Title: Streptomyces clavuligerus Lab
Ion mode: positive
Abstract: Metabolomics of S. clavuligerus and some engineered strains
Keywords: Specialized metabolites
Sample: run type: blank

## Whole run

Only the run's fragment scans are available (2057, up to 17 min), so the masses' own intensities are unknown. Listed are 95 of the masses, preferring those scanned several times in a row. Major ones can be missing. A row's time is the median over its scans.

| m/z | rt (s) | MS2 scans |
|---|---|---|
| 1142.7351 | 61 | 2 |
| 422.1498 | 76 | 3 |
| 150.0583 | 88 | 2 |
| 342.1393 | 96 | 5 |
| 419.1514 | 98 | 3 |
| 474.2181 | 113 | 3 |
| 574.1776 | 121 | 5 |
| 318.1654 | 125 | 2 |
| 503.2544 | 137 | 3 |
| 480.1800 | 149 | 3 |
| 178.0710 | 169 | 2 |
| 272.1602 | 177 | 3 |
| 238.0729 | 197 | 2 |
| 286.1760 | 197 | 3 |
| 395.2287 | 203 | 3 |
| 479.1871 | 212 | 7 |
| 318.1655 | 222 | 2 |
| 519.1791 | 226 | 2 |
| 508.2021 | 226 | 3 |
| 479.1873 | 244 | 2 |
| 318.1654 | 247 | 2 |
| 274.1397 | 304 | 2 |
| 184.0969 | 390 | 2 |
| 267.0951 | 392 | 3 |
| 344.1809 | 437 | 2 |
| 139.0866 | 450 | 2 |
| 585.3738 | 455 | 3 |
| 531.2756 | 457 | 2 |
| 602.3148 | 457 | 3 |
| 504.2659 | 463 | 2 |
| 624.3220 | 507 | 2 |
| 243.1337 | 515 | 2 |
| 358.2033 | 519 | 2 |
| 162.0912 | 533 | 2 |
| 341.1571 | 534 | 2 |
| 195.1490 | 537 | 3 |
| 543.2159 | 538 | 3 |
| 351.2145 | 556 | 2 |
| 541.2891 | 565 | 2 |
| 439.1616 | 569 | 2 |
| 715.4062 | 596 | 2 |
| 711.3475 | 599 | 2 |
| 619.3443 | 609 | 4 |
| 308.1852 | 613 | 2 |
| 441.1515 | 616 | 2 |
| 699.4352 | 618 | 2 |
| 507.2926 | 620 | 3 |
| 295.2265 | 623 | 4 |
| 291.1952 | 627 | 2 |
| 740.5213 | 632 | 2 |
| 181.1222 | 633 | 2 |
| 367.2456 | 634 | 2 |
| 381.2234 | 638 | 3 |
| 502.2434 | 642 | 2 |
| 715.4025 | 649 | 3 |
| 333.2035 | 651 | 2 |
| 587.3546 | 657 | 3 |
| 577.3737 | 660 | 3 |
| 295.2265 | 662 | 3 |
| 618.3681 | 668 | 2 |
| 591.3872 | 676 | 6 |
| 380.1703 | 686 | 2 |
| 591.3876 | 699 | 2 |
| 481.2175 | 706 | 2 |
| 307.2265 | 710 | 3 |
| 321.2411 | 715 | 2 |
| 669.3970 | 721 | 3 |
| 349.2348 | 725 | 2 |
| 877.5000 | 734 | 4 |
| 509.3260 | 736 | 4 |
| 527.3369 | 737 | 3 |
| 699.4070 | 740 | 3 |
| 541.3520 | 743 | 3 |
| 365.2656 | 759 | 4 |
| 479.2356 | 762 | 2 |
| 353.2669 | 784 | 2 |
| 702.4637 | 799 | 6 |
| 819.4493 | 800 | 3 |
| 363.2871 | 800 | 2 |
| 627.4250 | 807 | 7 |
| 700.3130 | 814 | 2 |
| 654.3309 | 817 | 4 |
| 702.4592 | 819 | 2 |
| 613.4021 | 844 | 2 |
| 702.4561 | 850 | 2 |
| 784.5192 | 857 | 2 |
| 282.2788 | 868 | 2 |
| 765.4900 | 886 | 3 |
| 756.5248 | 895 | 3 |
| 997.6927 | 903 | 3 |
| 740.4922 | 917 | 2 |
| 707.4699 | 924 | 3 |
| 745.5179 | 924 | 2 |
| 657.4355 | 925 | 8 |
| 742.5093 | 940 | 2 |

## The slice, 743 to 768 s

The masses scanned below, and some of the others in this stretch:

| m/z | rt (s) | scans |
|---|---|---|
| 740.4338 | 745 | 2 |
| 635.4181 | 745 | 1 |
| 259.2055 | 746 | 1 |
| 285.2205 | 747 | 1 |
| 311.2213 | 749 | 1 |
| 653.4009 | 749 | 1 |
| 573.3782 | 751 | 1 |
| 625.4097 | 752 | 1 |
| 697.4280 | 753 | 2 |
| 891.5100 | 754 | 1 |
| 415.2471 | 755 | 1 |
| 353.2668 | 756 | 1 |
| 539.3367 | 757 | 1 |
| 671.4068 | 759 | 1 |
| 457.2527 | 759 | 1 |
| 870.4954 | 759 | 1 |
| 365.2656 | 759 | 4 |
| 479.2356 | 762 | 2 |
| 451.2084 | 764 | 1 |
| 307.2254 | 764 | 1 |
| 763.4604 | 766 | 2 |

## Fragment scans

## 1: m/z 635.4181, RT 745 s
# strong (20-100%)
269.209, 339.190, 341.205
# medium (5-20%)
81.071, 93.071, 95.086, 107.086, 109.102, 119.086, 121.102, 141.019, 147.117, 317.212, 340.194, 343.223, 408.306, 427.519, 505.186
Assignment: Low-mass fragments fit 147.117 C11H15+, 141.019 C6H5O4+, 121.102 C9H13+, 119.086 C9H11+, 109.102 C8H13+, 107.086 C8H11+.

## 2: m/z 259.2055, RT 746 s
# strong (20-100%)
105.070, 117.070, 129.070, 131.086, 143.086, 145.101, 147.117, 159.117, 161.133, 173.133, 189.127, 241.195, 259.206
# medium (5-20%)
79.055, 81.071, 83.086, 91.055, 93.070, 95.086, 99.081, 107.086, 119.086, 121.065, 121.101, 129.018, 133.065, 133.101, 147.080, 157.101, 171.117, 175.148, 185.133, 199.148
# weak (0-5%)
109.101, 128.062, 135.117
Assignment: Composition C18H27O+; not identified further. Confidence 1.00. Likely class: Fatty Acyls.
Peak formulas, by exact mass:
m/z 79.055 C6H7+
m/z 81.071 C6H9+
m/z 83.086 C6H11+
m/z 91.055 C7H7+
m/z 93.070 C7H9+
m/z 95.086 C7H11+
m/z 99.081 C6H11O+
m/z 105.070 C8H9+
m/z 107.086 C8H11+
m/z 109.101 C8H13+
m/z 117.070 C9H9+
m/z 119.086 C9H11+
m/z 121.065 C8H9O+
m/z 121.101 C9H13+
m/z 129.070 C10H9+
m/z 131.086 C10H11+
m/z 133.065 C9H9O+
m/z 133.101 C10H13+
m/z 135.117 C10H15+
m/z 143.086 C11H11+
m/z 145.101 C11H13+
m/z 147.080 C10H11O+
m/z 147.117 C11H15+
m/z 157.101 C12H13+
m/z 159.117 C12H15+
m/z 161.133 C12H17+
m/z 171.117 C13H15+
m/z 173.133 C13H17+
m/z 175.148 C13H19+
m/z 185.133 C14H17+
m/z 189.127 C13H17O+
m/z 199.148 C15H19+
m/z 241.195 C18H25+
m/z 259.206 C18H27O+ (precursor)

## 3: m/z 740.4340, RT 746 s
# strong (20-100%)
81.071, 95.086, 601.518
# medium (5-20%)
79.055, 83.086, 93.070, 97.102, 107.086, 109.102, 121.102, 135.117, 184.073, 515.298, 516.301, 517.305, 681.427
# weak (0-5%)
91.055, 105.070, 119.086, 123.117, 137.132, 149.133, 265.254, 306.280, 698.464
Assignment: Ion formula probably C40H63NNaO10+. Another ion of the same compound would help confirm this.

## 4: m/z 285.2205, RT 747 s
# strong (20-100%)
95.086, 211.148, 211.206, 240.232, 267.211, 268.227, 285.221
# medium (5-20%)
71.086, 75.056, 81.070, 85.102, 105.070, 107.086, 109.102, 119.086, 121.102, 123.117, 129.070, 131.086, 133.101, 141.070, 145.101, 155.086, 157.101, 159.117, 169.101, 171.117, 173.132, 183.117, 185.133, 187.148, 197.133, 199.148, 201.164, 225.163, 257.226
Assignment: Composition C20H29O+; not identified further. Confidence 1.00.
Peak formulas, by exact mass:
m/z 71.086 C5H11+
m/z 81.070 C6H9+
m/z 85.102 C6H13+
m/z 95.086 C7H11+
m/z 105.070 C8H9+
m/z 107.086 C8H11+
m/z 109.102 C8H13+
m/z 119.086 C9H11+
m/z 121.102 C9H13+
m/z 123.117 C9H15+
m/z 129.070 C10H9+
m/z 131.086 C10H11+
m/z 133.101 C10H13+
m/z 141.070 C11H9+
m/z 145.101 C11H13+
m/z 155.086 C12H11+
m/z 157.101 C12H13+
m/z 159.117 C12H15+
m/z 169.101 C13H13+
m/z 171.117 C13H15+
m/z 173.132 C13H17+
m/z 183.117 C14H15+
m/z 185.133 C14H17+
m/z 187.148 C14H19+
m/z 197.133 C15H17+
m/z 199.148 C15H19+
m/z 201.164 C15H21+
m/z 211.148 C16H19+
m/z 225.163 C17H21+
m/z 257.226 C19H29+
m/z 267.211 C20H27+
m/z 285.221 C20H29O+ (precursor)

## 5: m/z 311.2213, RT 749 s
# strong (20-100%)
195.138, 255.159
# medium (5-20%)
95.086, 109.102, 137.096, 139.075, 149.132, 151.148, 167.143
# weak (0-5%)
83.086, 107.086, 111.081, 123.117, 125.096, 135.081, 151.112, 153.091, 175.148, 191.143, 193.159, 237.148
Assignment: Composition C18H31O4+; not identified further. Confidence 0.98.
Peak formulas, by exact mass:
m/z 95.086 C7H11+
m/z 109.102 C8H13+
m/z 111.081 C7H11O+
m/z 125.096 C8H13O+
m/z 135.081 C9H11O+
m/z 137.096 C9H13O+
m/z 139.075 C8H11O2+
m/z 149.132 C11H17+
m/z 151.148 C11H19+
m/z 167.143 C11H19O+
m/z 195.138 C12H19O2+
m/z 255.159 C14H23O4+

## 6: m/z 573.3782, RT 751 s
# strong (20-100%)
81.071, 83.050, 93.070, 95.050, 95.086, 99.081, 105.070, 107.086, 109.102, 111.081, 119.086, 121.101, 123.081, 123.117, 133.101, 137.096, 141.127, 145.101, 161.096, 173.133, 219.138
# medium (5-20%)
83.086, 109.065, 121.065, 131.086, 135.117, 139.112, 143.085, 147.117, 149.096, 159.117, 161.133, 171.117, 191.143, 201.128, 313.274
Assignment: Level 3: related to the [M+H]+ ion of carbenoxolone, CC1(C(=O)O)CCC2(C)CCC3(C)C(=CC(=O)C4C5(C)CCC(OC(=O)CCC(=O)O)C(C)(C)C5CCC43C)C2C1, with +H2 (+2.0157 Da). Formula C34H52O7, [M+H]+. The formula is firmer than the structure.
Peak formulas, by exact mass:
m/z 81.071 C6H9+
m/z 83.050 C5H7O+
m/z 83.086 C6H11+
m/z 93.070 C7H9+
m/z 95.050 C6H7O+
m/z 95.086 C7H11+
m/z 105.070 C8H9+
m/z 107.086 C8H11+
m/z 109.065 C7H9O+
m/z 109.102 C8H13+
m/z 111.081 C7H11O+
m/z 119.086 C9H11+
m/z 121.065 C8H9O+
m/z 121.101 C9H13+
m/z 123.081 C8H11O+
m/z 123.117 C9H15+
m/z 131.086 C10H11+
m/z 133.101 C10H13+
m/z 135.117 C10H15+
m/z 137.096 C9H13O+
m/z 139.112 C9H15O+
m/z 141.127 C9H17O+
m/z 143.085 C11H11+
m/z 145.101 C11H13+
m/z 147.117 C11H15+
m/z 149.096 C10H13O+
m/z 159.117 C12H15+
m/z 161.096 C11H13O+
m/z 161.133 C12H17+
m/z 171.117 C13H15+
m/z 173.133 C13H17+
m/z 191.143 C13H19O+

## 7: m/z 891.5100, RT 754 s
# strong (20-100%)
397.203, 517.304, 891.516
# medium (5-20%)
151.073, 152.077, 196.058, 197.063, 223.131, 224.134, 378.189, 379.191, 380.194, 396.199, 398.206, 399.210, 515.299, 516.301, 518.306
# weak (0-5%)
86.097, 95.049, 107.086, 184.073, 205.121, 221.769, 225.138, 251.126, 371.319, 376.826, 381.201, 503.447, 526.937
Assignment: Low-mass fragments fit 107.086 C8H11+, 95.049 C6H7O+, 86.097 C5H12N+.

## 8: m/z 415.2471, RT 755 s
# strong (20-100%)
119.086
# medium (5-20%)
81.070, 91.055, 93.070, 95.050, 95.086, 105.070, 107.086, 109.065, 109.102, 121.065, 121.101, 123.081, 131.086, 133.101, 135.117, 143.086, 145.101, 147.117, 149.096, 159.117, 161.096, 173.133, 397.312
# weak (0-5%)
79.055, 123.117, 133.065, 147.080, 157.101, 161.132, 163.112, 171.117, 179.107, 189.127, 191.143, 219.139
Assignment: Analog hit: Atranone B | COC1=C(C(C)C)C2CC=C(C)C3OC(C)(O)C4C(=O)OC(=C(C)CCC2(C)OC1=O)C34 | [M+H]+ | delta -31.9898 | -O2. Formula C25H34O5, [M+H]+. Treat the relationship as a lead only.
Peak formulas, by exact mass:
m/z 79.055 C6H7+
m/z 81.070 C6H9+
m/z 91.055 C7H7+
m/z 93.070 C7H9+
m/z 95.050 C6H7O+
m/z 95.086 C7H11+
m/z 105.070 C8H9+
m/z 107.086 C8H11+
m/z 109.065 C7H9O+
m/z 109.102 C8H13+
m/z 119.086 C9H11+
m/z 121.065 C8H9O+
m/z 121.101 C9H13+
m/z 123.081 C8H11O+
m/z 131.086 C10H11+
m/z 133.101 C10H13+
m/z 135.117 C10H15+
m/z 143.086 C11H11+
m/z 145.101 C11H13+
m/z 147.080 C10H11O+
m/z 147.117 C11H15+
m/z 149.096 C10H13O+
m/z 157.101 C12H13+
m/z 159.117 C12H15+
m/z 161.096 C11H13O+
m/z 163.112 C11H15O+
m/z 171.117 C13H15+

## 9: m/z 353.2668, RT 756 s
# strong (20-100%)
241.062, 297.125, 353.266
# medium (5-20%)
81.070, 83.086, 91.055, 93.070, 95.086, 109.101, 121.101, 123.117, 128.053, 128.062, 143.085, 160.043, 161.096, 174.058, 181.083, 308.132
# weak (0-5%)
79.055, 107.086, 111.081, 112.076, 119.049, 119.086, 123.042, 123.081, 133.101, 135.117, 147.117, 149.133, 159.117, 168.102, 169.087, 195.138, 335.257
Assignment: Ion formula probably C19H38NaO4+. The call may need more than this one scan.

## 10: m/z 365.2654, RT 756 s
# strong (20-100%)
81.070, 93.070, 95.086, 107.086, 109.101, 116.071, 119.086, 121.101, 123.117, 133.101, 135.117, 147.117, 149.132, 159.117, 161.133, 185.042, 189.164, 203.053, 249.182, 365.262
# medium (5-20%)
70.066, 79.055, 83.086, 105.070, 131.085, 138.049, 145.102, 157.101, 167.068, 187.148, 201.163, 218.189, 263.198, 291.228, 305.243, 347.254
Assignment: Low-mass fragments fit 161.133 C12H17+, 159.117 C12H15+, 149.132 C11H17+, 147.117 C11H15+, 145.102 C11H13+, 135.117 C10H15+, 133.101 C10H13+, 123.117 C9H15+, 121.101 C9H13+, 119.086 C9H11+, 116.071 C5H10NO2+, 109.101 C8H13+, 107.086 C8H11+, 105.070 C8H9+, 95.086 C7H11+, 93.070 C7H9+, 83.086 C6H11+, 81.070 C6H9+, 79.055 C6H7+.

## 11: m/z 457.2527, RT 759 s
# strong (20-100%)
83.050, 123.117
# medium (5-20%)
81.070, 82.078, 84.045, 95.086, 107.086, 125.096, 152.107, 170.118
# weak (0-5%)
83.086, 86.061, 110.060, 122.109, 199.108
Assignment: Ion formula probably C22H37N2O8+. Another ion of the same compound would help confirm this. Confidence 0.88.
Peak formulas, by exact mass:
m/z 81.070 C6H9+
m/z 83.050 C5H7O+
m/z 84.045 C4H6NO+
m/z 95.086 C7H11+
m/z 107.086 C8H11+
m/z 123.117 C9H15+
m/z 125.096 C8H13O+
m/z 152.107 C9H14NO+
m/z 170.118 C9H16NO2+

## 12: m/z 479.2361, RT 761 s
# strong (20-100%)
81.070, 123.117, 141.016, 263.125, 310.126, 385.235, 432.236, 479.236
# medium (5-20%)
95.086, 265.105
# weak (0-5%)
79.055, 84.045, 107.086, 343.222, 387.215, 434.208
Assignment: C22H36N2NaO8+; most likely C22H36N2O8 as [M+Na]+. No structure assigned. Confidence 0.92. Likely class: Prenol lipids.
Peak formulas, by exact mass:
m/z 81.070 C6H9+
m/z 95.086 C7H11+
m/z 123.117 C9H15+
m/z 141.016 C4H6NaO4+
m/z 263.125 C13H20NaO4+
m/z 265.105 C12H18NaO5+
m/z 310.126 C13H21NNaO6+
m/z 385.235 C19H33N2O6+
m/z 479.236 C22H36N2NaO8+ (precursor)

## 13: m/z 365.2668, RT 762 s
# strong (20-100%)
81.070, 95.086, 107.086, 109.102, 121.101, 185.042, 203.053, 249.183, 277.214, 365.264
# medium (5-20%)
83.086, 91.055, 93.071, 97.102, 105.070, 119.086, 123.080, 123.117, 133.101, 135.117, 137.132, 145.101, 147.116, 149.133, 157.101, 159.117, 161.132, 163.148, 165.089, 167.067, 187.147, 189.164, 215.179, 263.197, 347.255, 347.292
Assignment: Low-mass fragments fit 161.132 C12H17+, 159.117 C12H15+, 149.133 C11H17+, 147.116 C11H15+, 145.101 C11H13+, 135.117 C10H15+, 133.101 C10H13+, 123.117 C9H15+, 121.101 C9H13+, 119.086 C9H11+, 109.102 C8H13+, 107.086 C8H11+, 105.070 C8H9+, 97.102 C7H13+, 95.086 C7H11+, 93.071 C7H9+, 91.055 C7H7+, 83.086 C6H11+, 81.070 C6H9+.

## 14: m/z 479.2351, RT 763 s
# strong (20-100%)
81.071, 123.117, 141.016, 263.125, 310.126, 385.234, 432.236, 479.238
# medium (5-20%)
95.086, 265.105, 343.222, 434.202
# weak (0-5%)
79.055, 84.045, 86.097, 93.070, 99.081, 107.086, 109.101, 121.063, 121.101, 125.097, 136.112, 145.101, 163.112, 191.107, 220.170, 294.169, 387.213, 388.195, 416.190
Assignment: C22H36N2NaO8+; most likely C22H36N2O8 as [M+Na]+. No structure assigned. Confidence 0.90. Likely class: Prenol lipids.
Peak formulas, by exact mass:
m/z 81.071 C6H9+
m/z 95.086 C7H11+
m/z 123.117 C9H15+
m/z 141.016 C4H6NaO4+
m/z 265.105 C12H18NaO5+
m/z 310.126 C13H21NNaO6+
m/z 385.234 C19H33N2O6+
m/z 387.213 C18H31N2O7+
m/z 434.202 C20H31N2NaO7+•
m/z 479.238 C22H36N2NaO8+ (precursor)

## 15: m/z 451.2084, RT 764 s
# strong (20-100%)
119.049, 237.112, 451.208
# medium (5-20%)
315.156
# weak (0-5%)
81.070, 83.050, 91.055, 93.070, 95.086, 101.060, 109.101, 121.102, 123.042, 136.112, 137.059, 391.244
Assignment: No confident match or formula.

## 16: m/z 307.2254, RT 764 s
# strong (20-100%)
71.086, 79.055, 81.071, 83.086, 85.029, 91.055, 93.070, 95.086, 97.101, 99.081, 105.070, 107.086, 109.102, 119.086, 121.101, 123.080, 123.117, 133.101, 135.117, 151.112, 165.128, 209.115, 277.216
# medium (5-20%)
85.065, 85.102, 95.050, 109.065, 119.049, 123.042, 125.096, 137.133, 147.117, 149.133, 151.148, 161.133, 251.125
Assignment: Level 3: related to FA 18:4, with +CH2O (+30.0106 Da). Ion C19H31O3+, neutral C19H30O3. The formula is firmer than the structure.
Peak formulas, by exact mass:
m/z 71.086 C5H11+
m/z 79.055 C6H7+
m/z 81.071 C6H9+
m/z 83.086 C6H11+
m/z 85.029 C4H5O2+
m/z 85.065 C5H9O+
m/z 85.102 C6H13+
m/z 91.055 C7H7+
m/z 93.070 C7H9+
m/z 95.050 C6H7O+
m/z 95.086 C7H11+
m/z 99.081 C6H11O+
m/z 105.070 C8H9+
m/z 107.086 C8H11+
m/z 109.065 C7H9O+
m/z 109.102 C8H13+
m/z 119.086 C9H11+
m/z 121.101 C9H13+
m/z 123.080 C8H11O+
m/z 123.117 C9H15+
m/z 125.096 C8H13O+
m/z 133.101 C10H13+
m/z 135.117 C10H15+
m/z 147.117 C11H15+
m/z 149.133 C11H17+
m/z 151.112 C10H15O+
m/z 161.133 C12H17+
m/z 165.128 C11H17O+
m/z 277.216 C18H29O2+

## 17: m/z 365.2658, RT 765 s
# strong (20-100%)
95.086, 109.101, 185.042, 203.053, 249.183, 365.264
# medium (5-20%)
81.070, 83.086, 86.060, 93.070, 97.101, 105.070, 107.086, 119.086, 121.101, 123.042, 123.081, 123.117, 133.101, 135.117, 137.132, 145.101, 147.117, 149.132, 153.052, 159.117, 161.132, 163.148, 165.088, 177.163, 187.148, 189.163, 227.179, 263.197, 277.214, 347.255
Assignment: Mass differences fit H2O to 347.255. Low-mass fragments fit 163.148 C12H19+, 159.117 C12H15+, 149.132 C11H17+, 147.117 C11H15+, 135.117 C10H15+, 133.101 C10H13+, 123.117 C9H15+, 123.081 C8H11O+, 121.101 C9H13+, 119.086 C9H11+, 109.101 C8H13+, 107.086 C8H11+, 105.070 C8H9+, 97.101 C7H13+, 95.086 C7H11+, 93.070 C7H9+, 86.060 C4H8NO+, 83.086 C6H11+, 81.070 C6H9+.

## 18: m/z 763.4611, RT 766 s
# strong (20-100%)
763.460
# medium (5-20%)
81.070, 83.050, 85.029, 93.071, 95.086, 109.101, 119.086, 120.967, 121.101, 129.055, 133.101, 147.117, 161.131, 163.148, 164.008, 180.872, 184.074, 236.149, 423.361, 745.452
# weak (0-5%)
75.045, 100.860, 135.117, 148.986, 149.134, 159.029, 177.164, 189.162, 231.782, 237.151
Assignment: Mass differences fit H2O to 745.452. Low-mass fragments fit 163.148 C12H19+, 147.117 C11H15+, 135.117 C10H15+, 133.101 C10H13+, 129.055 C6H9O3+, 121.101 C9H13+, 119.086 C9H11+, 109.101 C8H13+, 95.086 C7H11+, 93.071 C7H9+, 85.029 C4H5O2+, 83.050 C5H7O+, 81.070 C6H9+, 75.045 C3H7O2+.

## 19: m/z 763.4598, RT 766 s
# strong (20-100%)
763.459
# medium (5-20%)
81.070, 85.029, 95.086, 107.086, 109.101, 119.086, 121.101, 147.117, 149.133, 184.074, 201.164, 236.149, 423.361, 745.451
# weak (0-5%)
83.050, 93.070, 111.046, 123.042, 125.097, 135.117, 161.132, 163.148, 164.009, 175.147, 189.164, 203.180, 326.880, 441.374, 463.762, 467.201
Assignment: Mass differences fit H2O to 745.451. Low-mass fragments fit 163.148 C12H19+, 161.132 C12H17+, 149.133 C11H17+, 147.117 C11H15+, 135.117 C10H15+, 125.097 C8H13O+, 121.101 C9H13+, 119.086 C9H11+, 109.101 C8H13+, 107.086 C8H11+, 95.086 C7H11+, 93.070 C7H9+, 85.029 C4H5O2+, 83.050 C5H7O+, 81.070 C6H9+.

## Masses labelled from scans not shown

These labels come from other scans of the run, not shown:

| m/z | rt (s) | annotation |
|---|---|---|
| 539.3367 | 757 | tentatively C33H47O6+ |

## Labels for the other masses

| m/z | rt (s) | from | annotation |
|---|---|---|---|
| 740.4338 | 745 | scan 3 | tentatively C40H63NNaO10+ |
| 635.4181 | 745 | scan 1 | unassigned |
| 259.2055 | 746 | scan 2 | C18H27O+ |
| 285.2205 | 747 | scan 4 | C20H29O+ |
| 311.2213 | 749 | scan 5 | C18H31O4+ |
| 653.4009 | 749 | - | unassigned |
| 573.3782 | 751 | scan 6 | probably C34H52O7 [M+H]+ |
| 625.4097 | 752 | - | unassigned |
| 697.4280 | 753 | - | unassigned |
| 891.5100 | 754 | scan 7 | unassigned |
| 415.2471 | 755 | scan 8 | probably C25H34O5 [M+H]+ |
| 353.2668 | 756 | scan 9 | tentatively C19H38NaO4+ |
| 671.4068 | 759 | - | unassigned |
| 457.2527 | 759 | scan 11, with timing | probably [M+H]+ of the molecule that gives 479.2356 (C22H36N2O8) |
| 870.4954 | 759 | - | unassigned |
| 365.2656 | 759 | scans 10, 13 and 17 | unassigned |
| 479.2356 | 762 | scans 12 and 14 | probably C22H36N2O8 [M+Na]+ |
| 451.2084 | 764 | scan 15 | unassigned |
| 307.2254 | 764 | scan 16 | C19H31O3+ |
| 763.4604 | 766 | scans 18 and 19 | unassigned |

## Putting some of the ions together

- At 762 s, 2 masses probably come from one molecule, C22H36N2O8: 479.2356 [M+Na]+ and 457.2527 [M+H]+.